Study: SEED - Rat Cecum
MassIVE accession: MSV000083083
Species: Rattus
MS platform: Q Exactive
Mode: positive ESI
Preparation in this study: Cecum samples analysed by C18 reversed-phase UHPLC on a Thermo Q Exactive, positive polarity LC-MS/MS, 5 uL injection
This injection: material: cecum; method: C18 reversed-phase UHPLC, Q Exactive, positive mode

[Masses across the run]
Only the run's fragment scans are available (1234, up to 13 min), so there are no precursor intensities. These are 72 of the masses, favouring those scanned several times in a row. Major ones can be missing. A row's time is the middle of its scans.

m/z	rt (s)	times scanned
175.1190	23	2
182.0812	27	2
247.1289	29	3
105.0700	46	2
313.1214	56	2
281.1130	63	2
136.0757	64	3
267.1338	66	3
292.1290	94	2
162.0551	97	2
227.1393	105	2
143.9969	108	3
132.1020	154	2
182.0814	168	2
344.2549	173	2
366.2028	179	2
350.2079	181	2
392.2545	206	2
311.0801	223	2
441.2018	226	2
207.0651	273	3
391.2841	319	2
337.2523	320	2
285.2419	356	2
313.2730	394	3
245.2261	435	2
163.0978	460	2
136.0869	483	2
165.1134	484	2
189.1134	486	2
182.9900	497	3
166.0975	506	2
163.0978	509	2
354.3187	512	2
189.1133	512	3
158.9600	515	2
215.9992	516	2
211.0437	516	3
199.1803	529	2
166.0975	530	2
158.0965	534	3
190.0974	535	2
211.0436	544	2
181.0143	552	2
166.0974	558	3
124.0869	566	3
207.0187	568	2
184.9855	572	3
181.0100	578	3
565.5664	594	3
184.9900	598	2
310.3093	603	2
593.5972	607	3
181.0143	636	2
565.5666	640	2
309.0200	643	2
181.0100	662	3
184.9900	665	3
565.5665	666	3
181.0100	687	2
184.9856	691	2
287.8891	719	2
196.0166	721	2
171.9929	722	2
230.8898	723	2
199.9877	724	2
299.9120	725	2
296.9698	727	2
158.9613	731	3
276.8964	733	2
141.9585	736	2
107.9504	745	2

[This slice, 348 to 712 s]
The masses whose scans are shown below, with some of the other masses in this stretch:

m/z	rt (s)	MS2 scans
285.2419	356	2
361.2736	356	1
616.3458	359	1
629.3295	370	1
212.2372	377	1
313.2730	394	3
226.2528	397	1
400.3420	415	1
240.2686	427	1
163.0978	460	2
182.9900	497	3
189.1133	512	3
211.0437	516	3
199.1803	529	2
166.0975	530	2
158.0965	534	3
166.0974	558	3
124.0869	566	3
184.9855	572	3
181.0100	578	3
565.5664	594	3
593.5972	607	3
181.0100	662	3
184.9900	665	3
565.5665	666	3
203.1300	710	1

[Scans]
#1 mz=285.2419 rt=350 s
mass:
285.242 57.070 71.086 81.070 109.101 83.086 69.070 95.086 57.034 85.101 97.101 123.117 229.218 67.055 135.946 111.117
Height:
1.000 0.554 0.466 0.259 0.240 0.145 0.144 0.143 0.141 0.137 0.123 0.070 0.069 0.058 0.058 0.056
Lipid MG 14:0 (C17H34O4, [M+H-H2O]+), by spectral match.
Fragment ions:
- 285.242 precursor
- 123.117 C9H15+ loss of C8H18O3
- 111.117 C8H15+ loss of C9H18O3
- 109.101 C8H13+ loss of C9H20O3
- 97.101 C7H13+ loss of C10H20O3
- 95.086 C7H11+ loss of C10H22O3
- 85.101 C6H13+
- 83.086 C6H11+
- 81.070 C6H9+
- 71.086 C5H11+
- 69.070 C5H9+
- 67.055 C5H7+
- 57.070 C4H9+
- 57.034 C3H5O+

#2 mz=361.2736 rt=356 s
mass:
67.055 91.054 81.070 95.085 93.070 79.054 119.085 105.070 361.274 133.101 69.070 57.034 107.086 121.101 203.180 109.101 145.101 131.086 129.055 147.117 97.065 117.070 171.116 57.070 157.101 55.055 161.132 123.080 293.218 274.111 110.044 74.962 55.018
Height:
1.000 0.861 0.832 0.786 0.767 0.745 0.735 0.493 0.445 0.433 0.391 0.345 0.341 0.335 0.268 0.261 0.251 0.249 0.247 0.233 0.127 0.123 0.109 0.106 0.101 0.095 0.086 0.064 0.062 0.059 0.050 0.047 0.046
Composition C23H37O3+; not identified further. Estimated probability 1.00.
Fragment ions:
- 361.274 precursor
- 203.180 C15H23+ loss of C8H14O3
- 171.116 C13H15+ loss of C10H22O3
- 161.132 C12H17+
- 157.101 C12H13+
- 147.117 C11H15+
- 145.101 C11H13+
- 133.101 C10H13+
- 131.086 C10H11+
- 129.055 C6H9O3+
- 123.080 C8H11O+
- 121.101 C9H13+
- 119.085 C9H11+
- 117.070 C9H9+
- 109.101 C8H13+
- 107.086 C8H11+
- 105.070 C8H9+
- 97.065 C6H9O+
- 95.085 C7H11+
- 93.070 C7H9+
- 91.054 C7H7+
- 81.070 C6H9+
- 79.054 C6H7+
- 69.070 C5H9+
- 67.055 C5H7+
- 57.070 C4H9+
- 57.034 C3H5O+
- 55.055 C4H7+
- 55.018 C3H3O+

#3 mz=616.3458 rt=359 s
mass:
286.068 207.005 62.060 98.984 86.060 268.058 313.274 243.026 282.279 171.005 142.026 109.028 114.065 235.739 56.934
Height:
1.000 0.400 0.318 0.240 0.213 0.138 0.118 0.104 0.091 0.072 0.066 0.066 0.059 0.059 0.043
Ion formula probably C27H55NO12P+. Estimated probability 0.81.
Fragment ions:
- 313.274 C19H37O3+
- 286.068 C8H17NO8P+
- 282.279 C18H36NO+
- 268.058 C8H15NO7P+
- 243.026 C6H12O8P+
- 207.005 C6H8O6P+
- 171.005 C3H8O6P+
- 142.026 C2H9NO4P+
- 109.028 C6H5O2+
- 98.984 H4O4P+
- 86.060 C4H8NO+
- 62.060 C2H8NO+

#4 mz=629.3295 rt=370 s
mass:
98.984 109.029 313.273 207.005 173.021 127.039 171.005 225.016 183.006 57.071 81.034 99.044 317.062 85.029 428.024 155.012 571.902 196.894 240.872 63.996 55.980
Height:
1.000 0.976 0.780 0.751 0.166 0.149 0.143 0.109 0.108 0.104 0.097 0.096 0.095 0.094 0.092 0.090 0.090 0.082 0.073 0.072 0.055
Candidate ion formulas, none certain: C28H54O13P+, score 0.71; C33H50NaO10+, score 0.28. The first would be C28H53O13P as [M+H]+. Assuming C28H54O13P+: peaks explained: 317.062 C9H18O10P+, 313.273 C19H37O3+, 225.016 C6H10O7P+, 207.005 C6H8O6P+, 183.006 C4H8O6P+, 173.021 C3H10O6P+, 171.005 C3H8O6P+, 127.039 C6H7O3+, 109.029 C6H5O2+, 99.044 C5H7O2+, 98.984 H4O4P+, 85.029 C4H5O2+, 81.034 C5H5O+, 57.071 C4H9+.

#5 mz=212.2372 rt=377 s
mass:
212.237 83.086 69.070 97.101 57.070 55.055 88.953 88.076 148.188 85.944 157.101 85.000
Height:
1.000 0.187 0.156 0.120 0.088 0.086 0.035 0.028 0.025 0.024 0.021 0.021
Composition C14H30N+; not identified further. Estimated probability 1.00.
Fragment ions:
- 212.237 precursor
- 97.101 C7H13+ loss of C7H17N
- 83.086 C6H11+ loss of C8H19N
- 69.070 C5H9+ loss of C9H21N
- 57.070 C4H9+ loss of C10H21N
- 55.055 C4H7+ loss of C10H23N

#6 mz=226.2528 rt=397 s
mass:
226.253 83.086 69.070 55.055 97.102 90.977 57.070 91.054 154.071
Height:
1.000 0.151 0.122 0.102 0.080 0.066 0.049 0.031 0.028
Composition C15H32N+; not identified further. Estimated probability 1.00.
Fragment ions:
- 226.253 precursor
- 97.102 C7H13+ loss of C8H19N
- 83.086 C6H11+ loss of C9H21N
- 69.070 C5H9+ loss of C10H23N
- 57.070 C4H9+ loss of C11H23N
- 55.055 C4H7+ loss of C11H25N

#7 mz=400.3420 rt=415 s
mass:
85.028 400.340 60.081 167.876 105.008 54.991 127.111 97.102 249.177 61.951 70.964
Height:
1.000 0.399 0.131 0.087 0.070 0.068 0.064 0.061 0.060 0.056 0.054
Composition C23H46NO4+; not identified further. Estimated probability 1.00. Class: Fatty Acyls.
Fragment ions:
- 400.340 precursor
- 127.111 C8H15O+
- 97.102 C7H13+
- 85.028 C4H5O2+
- 60.081 C3H10N+

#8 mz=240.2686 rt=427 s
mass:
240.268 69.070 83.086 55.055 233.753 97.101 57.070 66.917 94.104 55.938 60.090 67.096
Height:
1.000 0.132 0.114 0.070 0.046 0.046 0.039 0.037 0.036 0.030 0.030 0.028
Composition C16H34N+; not identified further. Estimated probability 1.00.
Fragment ions:
- 240.268 precursor
- 97.101 C7H13+ loss of C9H21N
- 83.086 C6H11+ loss of C10H23N
- 69.070 C5H9+ loss of C11H25N
- 57.070 C4H9+ loss of C12H25N
- 55.055 C4H7+ loss of C12H27N

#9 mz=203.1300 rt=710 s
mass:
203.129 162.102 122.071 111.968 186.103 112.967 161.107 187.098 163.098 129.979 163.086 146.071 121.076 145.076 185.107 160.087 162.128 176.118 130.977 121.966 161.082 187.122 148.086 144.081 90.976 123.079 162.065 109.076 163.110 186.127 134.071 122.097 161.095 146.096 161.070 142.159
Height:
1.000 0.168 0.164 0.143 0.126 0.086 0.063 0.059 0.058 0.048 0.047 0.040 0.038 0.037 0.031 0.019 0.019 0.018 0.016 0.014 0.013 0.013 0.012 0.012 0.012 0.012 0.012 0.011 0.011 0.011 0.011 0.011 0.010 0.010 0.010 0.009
Composition C11H15N4+; not identified further. Estimated probability 0.90.
Fragment ions:
- 203.129 precursor
- 187.098 C10H11N4+ loss of CH4
- 186.103 C11H12N3+ loss of NH3
- 176.118 C10H14N3+ loss of HCN
- 163.098 C8H11N4+ loss of C3H4
- 162.102 C9H12N3+ loss of C2H3N
- 161.107 C10H13N2+ loss of CH2N2
- 161.082 C8H9N4+ loss of C3H6
- 160.087 C9H10N3+ loss of C2H5N
- 148.086 C8H10N3+ loss of C3H5N
- 146.096 C10H12N+ loss of CH3N3
- 146.071 C8H8N3+ loss of C3H7N
- 145.076 C9H9N2+ loss of C2H6N2
- 144.081 C10H10N+ loss of CH5N3
- 134.071 C7H8N3+ loss of C4H7N
- 122.097 C8H12N+ loss of C3H3N3
- 122.071 C6H8N3+ loss of C5H7N
- 121.076 C7H9N2+ loss of C4H6N2
- 109.076 C6H9N2+ loss of C5H6N2

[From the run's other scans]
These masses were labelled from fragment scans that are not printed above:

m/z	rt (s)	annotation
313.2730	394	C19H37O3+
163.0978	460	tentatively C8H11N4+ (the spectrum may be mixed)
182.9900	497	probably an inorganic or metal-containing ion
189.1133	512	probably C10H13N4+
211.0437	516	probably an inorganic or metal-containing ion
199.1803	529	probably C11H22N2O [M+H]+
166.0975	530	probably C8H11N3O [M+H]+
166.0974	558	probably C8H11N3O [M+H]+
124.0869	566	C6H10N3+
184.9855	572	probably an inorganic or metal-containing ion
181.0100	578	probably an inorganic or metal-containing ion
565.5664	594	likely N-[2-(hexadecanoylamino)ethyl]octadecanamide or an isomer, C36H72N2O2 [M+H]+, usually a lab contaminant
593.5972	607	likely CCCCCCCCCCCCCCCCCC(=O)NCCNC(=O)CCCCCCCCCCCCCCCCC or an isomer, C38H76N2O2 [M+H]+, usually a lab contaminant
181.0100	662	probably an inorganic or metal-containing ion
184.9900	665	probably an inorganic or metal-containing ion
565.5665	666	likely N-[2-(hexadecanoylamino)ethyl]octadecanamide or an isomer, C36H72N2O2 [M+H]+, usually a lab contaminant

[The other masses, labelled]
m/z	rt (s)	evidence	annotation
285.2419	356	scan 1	putatively MG 14:0, C17H34O4 [M+H-H2O]+
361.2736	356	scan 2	C23H37O3+
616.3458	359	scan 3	tentatively C27H55NO12P+
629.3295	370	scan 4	unknown
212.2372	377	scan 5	C14H30N+
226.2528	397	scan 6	C15H32N+
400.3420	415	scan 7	C23H46NO4+
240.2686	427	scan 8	C16H34N+
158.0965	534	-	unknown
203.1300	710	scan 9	C11H15N4+